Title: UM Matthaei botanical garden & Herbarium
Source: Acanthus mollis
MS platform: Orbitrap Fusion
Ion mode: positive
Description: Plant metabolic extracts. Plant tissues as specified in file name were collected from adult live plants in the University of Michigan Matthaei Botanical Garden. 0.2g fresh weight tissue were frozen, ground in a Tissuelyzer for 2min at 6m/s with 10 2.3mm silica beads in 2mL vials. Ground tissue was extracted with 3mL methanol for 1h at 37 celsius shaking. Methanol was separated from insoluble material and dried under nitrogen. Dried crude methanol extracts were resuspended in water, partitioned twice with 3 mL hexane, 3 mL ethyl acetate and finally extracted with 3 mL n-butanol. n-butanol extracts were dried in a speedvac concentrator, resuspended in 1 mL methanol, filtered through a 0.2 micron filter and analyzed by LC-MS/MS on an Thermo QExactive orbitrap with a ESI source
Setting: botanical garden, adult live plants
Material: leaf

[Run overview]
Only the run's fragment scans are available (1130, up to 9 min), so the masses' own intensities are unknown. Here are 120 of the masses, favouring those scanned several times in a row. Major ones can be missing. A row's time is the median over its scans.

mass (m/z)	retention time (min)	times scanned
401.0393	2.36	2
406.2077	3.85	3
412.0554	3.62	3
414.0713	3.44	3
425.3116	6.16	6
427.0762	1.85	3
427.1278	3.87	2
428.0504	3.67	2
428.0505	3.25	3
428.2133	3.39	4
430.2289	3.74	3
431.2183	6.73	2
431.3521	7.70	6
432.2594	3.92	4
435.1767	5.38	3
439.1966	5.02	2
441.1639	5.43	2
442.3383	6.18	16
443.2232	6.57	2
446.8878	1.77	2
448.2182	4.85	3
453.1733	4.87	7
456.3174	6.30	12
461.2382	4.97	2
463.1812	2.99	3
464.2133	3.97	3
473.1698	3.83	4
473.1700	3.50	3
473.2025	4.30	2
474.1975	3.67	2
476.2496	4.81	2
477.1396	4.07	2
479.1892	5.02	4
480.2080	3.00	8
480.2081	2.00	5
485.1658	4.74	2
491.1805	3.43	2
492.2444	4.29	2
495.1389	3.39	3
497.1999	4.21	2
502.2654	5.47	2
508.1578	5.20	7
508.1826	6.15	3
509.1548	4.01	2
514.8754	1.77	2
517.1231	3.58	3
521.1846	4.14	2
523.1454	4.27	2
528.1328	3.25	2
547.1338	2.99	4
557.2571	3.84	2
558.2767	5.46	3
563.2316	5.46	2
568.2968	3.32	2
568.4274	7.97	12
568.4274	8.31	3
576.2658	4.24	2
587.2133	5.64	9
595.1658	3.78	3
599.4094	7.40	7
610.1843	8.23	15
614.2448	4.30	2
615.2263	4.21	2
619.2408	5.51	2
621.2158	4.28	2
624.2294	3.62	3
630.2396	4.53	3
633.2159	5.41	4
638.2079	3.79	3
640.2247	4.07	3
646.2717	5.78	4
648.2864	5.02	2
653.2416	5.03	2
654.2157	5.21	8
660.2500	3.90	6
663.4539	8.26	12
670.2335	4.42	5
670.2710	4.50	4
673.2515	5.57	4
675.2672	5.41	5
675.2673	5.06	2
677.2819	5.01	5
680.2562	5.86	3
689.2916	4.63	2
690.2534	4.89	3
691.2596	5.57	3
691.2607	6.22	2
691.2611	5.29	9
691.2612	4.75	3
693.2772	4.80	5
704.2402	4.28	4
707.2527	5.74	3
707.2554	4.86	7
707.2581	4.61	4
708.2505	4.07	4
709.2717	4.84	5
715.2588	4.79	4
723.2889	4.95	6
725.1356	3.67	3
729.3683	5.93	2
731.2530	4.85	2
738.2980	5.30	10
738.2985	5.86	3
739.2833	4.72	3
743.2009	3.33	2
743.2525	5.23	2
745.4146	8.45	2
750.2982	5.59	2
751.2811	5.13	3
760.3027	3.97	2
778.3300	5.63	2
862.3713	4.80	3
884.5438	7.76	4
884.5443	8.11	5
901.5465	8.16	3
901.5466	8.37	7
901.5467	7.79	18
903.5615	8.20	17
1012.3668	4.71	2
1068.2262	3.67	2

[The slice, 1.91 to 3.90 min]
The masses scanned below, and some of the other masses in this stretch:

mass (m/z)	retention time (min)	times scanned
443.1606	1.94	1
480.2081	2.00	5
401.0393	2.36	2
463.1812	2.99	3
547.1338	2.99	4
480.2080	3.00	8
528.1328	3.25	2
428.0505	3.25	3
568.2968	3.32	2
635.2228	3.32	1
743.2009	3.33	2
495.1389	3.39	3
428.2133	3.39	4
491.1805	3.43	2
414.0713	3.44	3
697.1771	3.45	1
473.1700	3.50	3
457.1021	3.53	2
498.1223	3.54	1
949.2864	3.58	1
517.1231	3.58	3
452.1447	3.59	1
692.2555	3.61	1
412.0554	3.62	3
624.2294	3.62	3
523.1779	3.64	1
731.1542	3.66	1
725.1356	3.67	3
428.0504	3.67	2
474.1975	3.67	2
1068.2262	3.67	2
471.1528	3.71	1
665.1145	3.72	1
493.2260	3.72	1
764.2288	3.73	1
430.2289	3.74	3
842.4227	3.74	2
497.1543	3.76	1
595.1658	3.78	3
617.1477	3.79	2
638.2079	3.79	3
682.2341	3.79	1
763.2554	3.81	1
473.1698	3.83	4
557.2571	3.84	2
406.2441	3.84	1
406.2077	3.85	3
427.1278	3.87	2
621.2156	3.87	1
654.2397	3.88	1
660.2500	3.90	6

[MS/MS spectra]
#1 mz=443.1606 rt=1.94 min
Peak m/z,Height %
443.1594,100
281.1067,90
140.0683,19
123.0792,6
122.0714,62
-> Best ion formula, uncertain: C18H27N4O7S+. (p = 0.67).
Candidates for C18H26N4O7S [M+H]+, with the chance of each:
Cc1ncc(Cn2c(C)c(CCOC3OC(CO)C(O)C(O)C3O)sc2=O)c(N)n1 (in silico), p=17%
none of these, p=83%
Assigned peaks:
m/z 122.0714 C6H8N3+
m/z 281.1067 C12H17N4O2S+
m/z 443.1594 precursor

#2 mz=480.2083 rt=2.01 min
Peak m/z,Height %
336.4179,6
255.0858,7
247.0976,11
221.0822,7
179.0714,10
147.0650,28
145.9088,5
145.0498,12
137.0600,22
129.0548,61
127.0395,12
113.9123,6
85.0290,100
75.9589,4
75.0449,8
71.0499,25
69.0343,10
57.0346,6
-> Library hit: Verbasoside; C20H30O12; [M+NH4]+; CC1OC(OC2C(O)C(CO)OC(OCCc3ccc(O)c(O)c3)C2O)C(O)C(O)C1O. Regioisomers cannot be ruled out by MS2. Belongs to Organic oxygen compounds > Organooxygen compounds.
Assigned peaks:
m/z 69.0343 C4H5O+
m/z 71.0499 C4H7O+
m/z 75.0449 C3H7O2+
m/z 85.0290 C4H5O2+
m/z 127.0395 C6H7O3+
m/z 129.0548 C6H9O3+
m/z 137.0600 C8H9O2+
m/z 145.0498 C6H9O4+
m/z 147.0650 C6H11O4+
m/z 179.0714 C10H11O3+
m/z 221.0822 C12H13O4+
m/z 247.0976 C14H15O4+

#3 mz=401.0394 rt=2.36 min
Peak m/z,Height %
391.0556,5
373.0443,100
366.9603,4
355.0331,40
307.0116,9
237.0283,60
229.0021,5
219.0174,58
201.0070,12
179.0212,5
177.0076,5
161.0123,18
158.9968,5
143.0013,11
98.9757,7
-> Reads as metal adduct ion. (p = 0.65)

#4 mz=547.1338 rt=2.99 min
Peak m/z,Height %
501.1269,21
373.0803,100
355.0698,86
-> Reads as siloxane background ion. (p = 0.95)

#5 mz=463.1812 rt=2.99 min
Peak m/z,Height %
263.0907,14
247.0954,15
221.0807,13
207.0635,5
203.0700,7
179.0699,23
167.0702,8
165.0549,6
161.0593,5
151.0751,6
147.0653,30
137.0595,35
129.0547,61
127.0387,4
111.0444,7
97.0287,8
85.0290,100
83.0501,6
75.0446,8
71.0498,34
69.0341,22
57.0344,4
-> Likely Forsythoside E, CC1OC(OCC2OC(OCCc3ccc(O)c(O)c3)C(O)C(O)C2O)C(O)C(O)C1O or a close isomer (C20H30O12, [M+H]+). (p = 0.86). Likely class: Organooxygen compounds.
Assigned peaks:
m/z 57.0344 C3H5O+
m/z 69.0341 C4H5O+
m/z 71.0498 C4H7O+
m/z 75.0446 C3H7O2+
m/z 83.0501 C5H7O+
m/z 85.0290 C4H5O2+
m/z 97.0287 C5H5O2+
m/z 111.0444 C6H7O2+
m/z 127.0387 C6H7O3+
m/z 129.0547 C6H9O3+
m/z 137.0595 C8H9O2+
m/z 147.0653 C6H11O4+
m/z 151.0751 C9H11O2+
m/z 161.0593 C10H9O2+
m/z 165.0549 C9H9O3+
m/z 167.0702 C9H11O3+
m/z 179.0699 C10H11O3+
m/z 203.0700 C12H11O3+
m/z 221.0807 C12H13O4+

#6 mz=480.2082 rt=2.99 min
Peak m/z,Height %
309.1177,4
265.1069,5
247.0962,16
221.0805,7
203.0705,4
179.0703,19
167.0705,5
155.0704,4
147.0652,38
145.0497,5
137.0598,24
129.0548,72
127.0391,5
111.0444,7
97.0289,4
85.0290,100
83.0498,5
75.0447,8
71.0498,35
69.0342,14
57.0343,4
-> Appears at about the same time as scan 5, and together they fit one molecule, C20H30O12, as [M+H]+ there and [M+NH4]+ here. That would make the ion C20H34NO12+.
Candidates for C20H30O12 [M+NH4]+, with the chance of each:
COc1ccc(OC2OC(COC3OC(C)C(O)C(O)C3O)C(O)C(O)C2O)cc1OC, p=11%
COc1ccc(OC2OC(CO)C(O)C(O)C2OC2OC(C)C(O)C(O)C2O)cc1OC (in silico), p=7%
COc1ccc(OC2OC(COC3OC(C)C(O)C(O)C3O)C(O)C(O)C2O)c(OC)c1 (in silico), p=3%
none of these, p=79%
Assigned peaks:
m/z 57.0343 C3H5O+
m/z 69.0342 C4H5O+
m/z 71.0498 C4H7O+
m/z 75.0447 C3H7O2+
m/z 83.0498 C5H7O+
m/z 85.0290 C4H5O2+
m/z 97.0289 C5H5O2+
m/z 111.0444 C6H7O2+
m/z 127.0391 C6H7O3+
m/z 129.0548 C6H9O3+
m/z 137.0598 C8H9O2+
m/z 145.0497 C6H9O4+
m/z 147.0652 C6H11O4+
m/z 155.0704 C8H11O3+
m/z 167.0705 C9H11O3+
m/z 179.0703 C10H11O3+
m/z 203.0705 C12H11O3+
m/z 221.0805 C12H13O4+
m/z 247.0962 C14H15O4+
m/z 309.1177 C12H21O9+

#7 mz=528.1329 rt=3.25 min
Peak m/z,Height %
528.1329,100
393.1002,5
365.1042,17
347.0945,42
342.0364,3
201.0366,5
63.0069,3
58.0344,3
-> Likely DIBOA + O-Hex-Hex, O=C1C(OC2OC(CO)C(OC3OC(CO)C(O)C(O)C3O)C(O)C2O)Oc2ccccc2N1O or a close isomer (C20H27NO14, [M+Na]+). (p = 0.86). Likely class: Benzoxazines.
Candidates for C20H27NO14 [M+Na]+, with the chance of each:
DIBOA + O-Hex-Hex, O=C1C(OC2OC(CO)C(OC3OC(CO)C(O)C(O)C3O)C(O)C2O)Oc2ccccc2N1O, p=21%
O=C1C(OC2OC(COC3OC(CO)C(O)C(O)C3O)C(O)C(O)C2O)Oc2ccccc2N1O (in silico), p=4%
none of these, p=75%
Assigned peaks:
m/z 63.0069 CH3O3+
m/z 201.0366 C6H10NaO6+
m/z 347.0945 C12H20NaO10+
m/z 393.1002 C13H22NaO12+
m/z 528.1329 precursor

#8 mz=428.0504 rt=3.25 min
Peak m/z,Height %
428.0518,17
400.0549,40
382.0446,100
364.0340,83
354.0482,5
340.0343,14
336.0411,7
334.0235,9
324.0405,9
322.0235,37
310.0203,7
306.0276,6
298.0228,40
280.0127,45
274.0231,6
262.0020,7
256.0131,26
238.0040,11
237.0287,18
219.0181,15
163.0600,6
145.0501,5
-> Reads as metal adduct ion. (p = 0.58)

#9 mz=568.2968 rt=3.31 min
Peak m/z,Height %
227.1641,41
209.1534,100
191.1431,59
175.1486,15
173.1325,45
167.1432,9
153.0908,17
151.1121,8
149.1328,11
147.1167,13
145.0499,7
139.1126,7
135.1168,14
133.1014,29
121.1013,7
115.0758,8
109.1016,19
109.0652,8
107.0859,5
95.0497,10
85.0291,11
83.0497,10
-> Ion C25H46NO13+, likely [M+NH4]+ of C25H42O13; structure open. (p = 0.99).
Assigned peaks:
m/z 83.0497 C5H7O+
m/z 85.0291 C4H5O2+
m/z 95.0497 C6H7O+
m/z 107.0859 C8H11+
m/z 109.0652 C7H9O+
m/z 109.1016 C8H13+
m/z 115.0758 C6H11O2+
m/z 121.1013 C9H13+
m/z 133.1014 C10H13+
m/z 135.1168 C10H15+
m/z 139.1126 C9H15O+
m/z 145.0499 C6H9O4+
m/z 147.1167 C11H15+
m/z 149.1328 C11H17+
m/z 151.1121 C10H15O+
m/z 153.0908 C9H13O2+
m/z 167.1432 C11H19O+
m/z 173.1325 C13H17+
m/z 175.1486 C13H19+
m/z 191.1431 C13H19O+
m/z 209.1534 C13H21O2+
m/z 227.1641 C13H23O3+

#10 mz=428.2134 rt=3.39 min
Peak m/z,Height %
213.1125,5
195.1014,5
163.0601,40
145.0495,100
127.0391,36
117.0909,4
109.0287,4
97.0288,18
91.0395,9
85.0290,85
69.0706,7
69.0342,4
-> Ion C17H34NO11+, likely [M+NH4]+ of C17H30O11; structure open. (p = 0.99). Likely class: Fatty Acyls.
Candidates for C17H30O11 [M+NH4]+, with the chance of each:
CC(C)=CCOC1OC(COC2OC(CO)C(O)C(O)C2O)C(O)C(O)C1O, p=27%
Lentztrehalose B, CC(C)=CCOC1C(CO)OC(OC2OC(CO)C(O)C(O)C2O)C(O)C1O, p=3%
none of these, p=70%
Assigned peaks:
m/z 69.0342 C4H5O+
m/z 69.0706 C5H9+
m/z 85.0290 C4H5O2+
m/z 91.0395 C3H7O3+
m/z 97.0288 C5H5O2+
m/z 109.0287 C6H5O2+
m/z 117.0909 C6H13O2+
m/z 127.0391 C6H7O3+
m/z 145.0495 C6H9O4+
m/z 163.0601 C6H11O5+
m/z 195.1014 C11H15O3+
m/z 213.1125 C11H17O4+

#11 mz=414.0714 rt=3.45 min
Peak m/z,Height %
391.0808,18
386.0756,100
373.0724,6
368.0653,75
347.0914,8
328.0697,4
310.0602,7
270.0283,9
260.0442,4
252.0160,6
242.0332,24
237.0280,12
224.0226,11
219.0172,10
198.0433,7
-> Neutral losses: CO to 386.0756, CH2O2 to 368.0653.

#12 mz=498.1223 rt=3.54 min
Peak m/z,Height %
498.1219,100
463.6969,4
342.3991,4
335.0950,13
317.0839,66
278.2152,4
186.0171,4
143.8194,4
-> Tentative formulas, best first: C19H25NNaO13+, score 0.52. Top candidate: [M+Na]+ of C19H25NO13. If C19H25NNaO13+: assigned ions: 335.0950 C11H20NaO10+, 317.0839 C11H18NaO9+, 186.0171 C8H5NNaO3+.

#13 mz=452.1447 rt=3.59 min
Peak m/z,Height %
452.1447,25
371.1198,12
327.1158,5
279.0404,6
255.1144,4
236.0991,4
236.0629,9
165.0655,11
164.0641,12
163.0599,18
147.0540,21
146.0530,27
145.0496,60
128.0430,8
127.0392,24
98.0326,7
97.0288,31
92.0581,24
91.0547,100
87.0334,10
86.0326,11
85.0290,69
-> Small ions: 127.0392 C6H7O3+, 97.0288 C5H5O2+, 91.0547 C7H7+, 85.0290 C4H5O2+. Commonly read as 91.0547 (benzyl or tropylium), though other structures fit.

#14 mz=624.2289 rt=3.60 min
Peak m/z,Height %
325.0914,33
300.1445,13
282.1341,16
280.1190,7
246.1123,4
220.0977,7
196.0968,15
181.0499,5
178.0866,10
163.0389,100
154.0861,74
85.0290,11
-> The ion is C29H38NO14+. (p = 1.00).
Assigned peaks:
m/z 85.0290 C4H5O2+
m/z 154.0861 C8H12NO2+
m/z 163.0389 C9H7O3+
m/z 178.0866 C10H12NO2+
m/z 181.0499 C9H9O4+
m/z 196.0968 C10H14NO3+
m/z 220.0977 C12H14NO3+
m/z 246.1123 C14H16NO3+
m/z 280.1190 C14H18NO5+
m/z 282.1341 C14H20NO5+
m/z 300.1445 C14H22NO6+
m/z 325.0914 C15H17O8+

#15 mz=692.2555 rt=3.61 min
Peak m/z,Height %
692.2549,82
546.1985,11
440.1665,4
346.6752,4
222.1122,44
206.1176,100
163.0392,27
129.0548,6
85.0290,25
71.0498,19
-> Neutral losses: C6H10O4 to 546.1985. Tentative formulas, best first: C33H42NO15+, score 0.60. If C33H42NO15+: fragments: 546.1985 C27H32NO11+, 222.1122 C12H16NO3+, 206.1176 C12H16NO2+, 163.0392 C9H7O3+, 129.0548 C6H9O3+, 85.0290 C4H5O2+, 71.0498 C4H7O+.

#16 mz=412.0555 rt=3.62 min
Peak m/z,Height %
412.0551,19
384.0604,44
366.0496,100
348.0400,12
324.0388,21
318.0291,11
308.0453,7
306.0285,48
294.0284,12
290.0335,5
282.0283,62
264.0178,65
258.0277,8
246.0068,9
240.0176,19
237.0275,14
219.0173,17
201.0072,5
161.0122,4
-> Reads as metal adduct ion. (p = 0.68)

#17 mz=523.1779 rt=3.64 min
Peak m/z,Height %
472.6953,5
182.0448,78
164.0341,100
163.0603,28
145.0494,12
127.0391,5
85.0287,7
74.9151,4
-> Likely DIBOA + O-Hex-Hex, O=C1C(OC2OC(CO)C(OC3OC(CO)C(O)C(O)C3O)C(O)C2O)Oc2ccccc2N1O or a close isomer (C20H27NO14, [M+NH4]+). (p = 0.89).
Candidates for C20H27NO14 [M+NH4]+, with the chance of each:
DIBOA + O-Hex-Hex, O=C1C(OC2OC(CO)C(OC3OC(CO)C(O)C(O)C3O)C(O)C2O)Oc2ccccc2N1O, p=36%
O=C1C(OC2OC(COC3OC(CO)C(O)C(O)C3O)C(O)C(O)C2O)Oc2ccccc2N1O (in silico), p=3%
none of these, p=61%
Assigned peaks:
m/z 85.0287 C4H5O2+
m/z 127.0391 C6H7O3+
m/z 145.0494 C6H9O4+
m/z 163.0603 C6H11O5+
m/z 164.0341 C8H6NO3+
m/z 182.0448 C8H8NO4+

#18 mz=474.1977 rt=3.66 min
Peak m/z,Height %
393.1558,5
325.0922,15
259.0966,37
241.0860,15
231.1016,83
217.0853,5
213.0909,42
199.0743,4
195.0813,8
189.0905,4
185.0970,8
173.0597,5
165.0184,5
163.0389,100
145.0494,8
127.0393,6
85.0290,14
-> Ion C21H32NO11+, likely [M+NH4]+ of C21H28O11; structure open. (p = 0.98).
Assigned peaks:
m/z 85.0290 C4H5O2+
m/z 127.0393 C6H7O3+
m/z 145.0494 C6H9O4+
m/z 163.0389 C9H7O3+
m/z 165.0184 C8H5O4+
m/z 173.0597 C11H9O2+
m/z 185.0970 C13H13O+
m/z 189.0905 C12H13O2+
m/z 195.0813 C14H11O+
m/z 213.0909 C14H13O2+
m/z 231.1016 C14H15O3+
m/z 241.0860 C15H13O3+
m/z 259.0966 C15H15O4+
m/z 325.0922 C15H17O8+
m/z 393.1558 C20H25O8+

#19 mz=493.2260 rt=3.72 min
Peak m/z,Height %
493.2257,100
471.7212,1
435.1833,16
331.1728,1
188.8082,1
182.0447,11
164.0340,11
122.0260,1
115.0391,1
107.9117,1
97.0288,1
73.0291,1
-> Small ions: 115.0391 C5H7O3+, 73.0291 C3H5O2+.

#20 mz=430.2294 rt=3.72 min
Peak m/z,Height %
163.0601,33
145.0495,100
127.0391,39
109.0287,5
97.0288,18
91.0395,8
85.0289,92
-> Ion C17H36NO11+, likely [M+NH4]+ of C17H32O11; structure open. (p = 0.93).
Candidates for C17H32O11 [M+NH4]+, with the chance of each:
CCCCCOC1OC(CO)C(OC2OC(CO)C(O)C(O)C2O)C(O)C1O, p=7%
CCCC(C)OC1OC(COC2OC(CO)C(O)C(O)C2O)C(O)C(O)C1O, p=4%
Isopentyl gentiobioside, CC(C)CCOC1OC(COC2OC(CO)C(O)C(O)C2O)C(O)C(O)C1O, p=3%
none of these, p=86%
Assigned peaks:
m/z 85.0289 C4H5O2+
m/z 91.0395 C3H7O3+
m/z 97.0288 C5H5O2+
m/z 109.0287 C6H5O2+
m/z 127.0391 C6H7O3+
m/z 145.0495 C6H9O4+
m/z 163.0601 C6H11O5+

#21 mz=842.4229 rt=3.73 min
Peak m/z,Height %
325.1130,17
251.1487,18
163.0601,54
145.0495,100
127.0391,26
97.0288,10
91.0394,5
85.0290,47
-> Comes out with scan 20, and together they fit one molecule, C17H32O11, as [M+NH4]+ there and [2M+NH4]+ here. So this ion is probably C34H68NO22+.
Assigned peaks:
m/z 85.0290 C4H5O2+
m/z 91.0394 C3H7O3+
m/z 97.0288 C5H5O2+
m/z 127.0391 C6H7O3+
m/z 145.0495 C6H9O4+
m/z 163.0601 C6H11O5+
m/z 251.1487 C11H23O6+
m/z 325.1130 C12H21O10+

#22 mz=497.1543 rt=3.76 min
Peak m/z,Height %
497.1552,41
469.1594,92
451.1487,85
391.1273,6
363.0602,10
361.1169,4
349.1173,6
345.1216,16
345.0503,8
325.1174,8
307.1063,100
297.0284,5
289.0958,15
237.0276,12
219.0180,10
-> Neutral losses: CO to 469.1594, CH2O2 to 451.1487.

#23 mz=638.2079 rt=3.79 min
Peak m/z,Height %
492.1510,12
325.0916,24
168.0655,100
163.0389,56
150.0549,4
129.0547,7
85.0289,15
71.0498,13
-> Ion C29H36NO15+, likely [M+H]+ of C29H35NO15; structure open. (p = 0.89).
Assigned peaks:
m/z 71.0498 C4H7O+
m/z 85.0289 C4H5O2+
m/z 129.0547 C6H9O3+
m/z 150.0549 C8H8NO2+
m/z 163.0389 C9H7O3+
m/z 168.0655 C8H10NO3+
m/z 325.0916 C15H17O8+
m/z 492.1510 C23H26NO11+

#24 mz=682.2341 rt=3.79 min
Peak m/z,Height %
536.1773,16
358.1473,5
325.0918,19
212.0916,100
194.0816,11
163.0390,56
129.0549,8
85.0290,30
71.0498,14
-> Ion C31H40NO16+, likely [M+H]+ of C31H39NO16; structure open. (p = 0.86).
Assigned peaks:
m/z 71.0498 C4H7O+
m/z 85.0290 C4H5O2+
m/z 129.0549 C6H9O3+
m/z 163.0390 C9H7O3+
m/z 194.0816 C10H12NO3+
m/z 212.0916 C10H14NO4+
m/z 325.0918 C15H17O8+
m/z 536.1773 C25H30NO12+

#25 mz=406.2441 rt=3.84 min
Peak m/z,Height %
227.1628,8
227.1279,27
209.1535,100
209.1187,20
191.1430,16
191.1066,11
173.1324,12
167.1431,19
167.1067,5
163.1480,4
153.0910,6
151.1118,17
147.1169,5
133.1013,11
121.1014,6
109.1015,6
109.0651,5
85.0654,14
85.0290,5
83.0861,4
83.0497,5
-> The ion is C19H36NO8+. (p = 1.00).
Assigned peaks:
m/z 83.0497 C5H7O+
m/z 83.0861 C6H11+
m/z 85.0290 C4H5O2+
m/z 85.0654 C5H9O+
m/z 109.0651 C7H9O+
m/z 109.1015 C8H13+
m/z 121.1014 C9H13+
m/z 133.1013 C10H13+
m/z 147.1169 C11H15+
m/z 151.1118 C10H15O+
m/z 153.0910 C9H13O2+
m/z 163.1480 C12H19+
m/z 167.1067 C10H15O2+
m/z 167.1431 C11H19O+
m/z 173.1324 C13H17+
m/z 191.1066 C12H15O2+
m/z 191.1430 C13H19O+
m/z 209.1535 C13H21O2+
m/z 227.1279 C12H19O4+

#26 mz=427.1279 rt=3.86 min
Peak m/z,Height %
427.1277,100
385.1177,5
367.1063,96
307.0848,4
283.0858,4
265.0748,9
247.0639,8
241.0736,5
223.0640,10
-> Reads as metal adduct ion. (p = 0.52)

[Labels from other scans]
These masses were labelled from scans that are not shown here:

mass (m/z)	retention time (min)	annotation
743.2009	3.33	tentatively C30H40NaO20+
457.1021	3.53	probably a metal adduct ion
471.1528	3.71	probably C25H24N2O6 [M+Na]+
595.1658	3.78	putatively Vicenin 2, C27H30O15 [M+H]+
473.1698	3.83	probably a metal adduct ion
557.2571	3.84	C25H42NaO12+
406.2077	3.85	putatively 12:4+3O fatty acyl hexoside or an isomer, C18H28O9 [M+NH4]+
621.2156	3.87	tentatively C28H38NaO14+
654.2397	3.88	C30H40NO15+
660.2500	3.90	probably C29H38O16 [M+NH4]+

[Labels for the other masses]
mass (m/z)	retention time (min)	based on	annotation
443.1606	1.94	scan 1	tentatively C18H27N4O7S+
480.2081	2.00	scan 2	putatively Verbasoside or an isomer, C20H30O12 [M+NH4]+
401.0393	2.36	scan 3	probably a metal adduct ion
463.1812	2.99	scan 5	likely Forsythoside E or an isomer, C20H30O12 [M+H]+
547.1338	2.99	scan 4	probably a siloxane background ion
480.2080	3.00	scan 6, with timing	probably [M+NH4]+ of the molecule that gives 463.1812 (likely Forsythoside E or an isomer)
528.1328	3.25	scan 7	likely DIBOA + O-Hex-Hex or an isomer, C20H27NO14 [M+Na]+
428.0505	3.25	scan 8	probably a metal adduct ion
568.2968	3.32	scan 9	probably C25H42O13 [M+NH4]+
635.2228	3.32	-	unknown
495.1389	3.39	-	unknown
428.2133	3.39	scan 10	probably C17H30O11 [M+NH4]+
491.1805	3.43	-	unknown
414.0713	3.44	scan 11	unknown
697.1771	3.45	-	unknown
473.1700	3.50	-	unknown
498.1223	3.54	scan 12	unknown
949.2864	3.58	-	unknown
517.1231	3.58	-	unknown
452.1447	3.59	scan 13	unknown
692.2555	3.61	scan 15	unknown
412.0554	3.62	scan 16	probably a metal adduct ion
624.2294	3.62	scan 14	C29H38NO14+
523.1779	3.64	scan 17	likely DIBOA + O-Hex-Hex or an isomer, C20H27NO14 [M+NH4]+
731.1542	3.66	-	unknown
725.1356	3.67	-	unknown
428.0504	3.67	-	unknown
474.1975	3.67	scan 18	probably C21H28O11 [M+NH4]+
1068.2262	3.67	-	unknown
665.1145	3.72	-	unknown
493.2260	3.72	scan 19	unknown
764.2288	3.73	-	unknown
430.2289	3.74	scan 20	probably C17H32O11 [M+NH4]+
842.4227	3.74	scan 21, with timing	probably [2M+NH4]+ of the molecule that gives 430.2289 (C17H32O11)
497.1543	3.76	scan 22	unknown
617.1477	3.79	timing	probably [M+Na]+ of the molecule that gives 595.1658 (putatively Vicenin 2)
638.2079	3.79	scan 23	probably C29H35NO15 [M+H]+
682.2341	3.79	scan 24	probably C31H39NO16 [M+H]+
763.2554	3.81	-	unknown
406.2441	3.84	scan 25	C19H36NO8+
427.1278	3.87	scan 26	probably a metal adduct ion

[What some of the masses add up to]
- At 2.99 min, 2 masses probably come from one molecule, likely Forsythoside E or an isomer (C20H30O12): 463.1812 [M+H]+ and 480.2080 [M+NH4]+.
- At 3.74 min, 2 masses probably come from one molecule, C17H32O11: 430.2289 [M+NH4]+ and 842.4227 [2M+NH4]+.
- At 3.78 min, 2 masses probably come from one molecule, putatively Vicenin 2 (C27H30O15): 595.1658 [M+H]+ and 617.1477 [M+Na]+.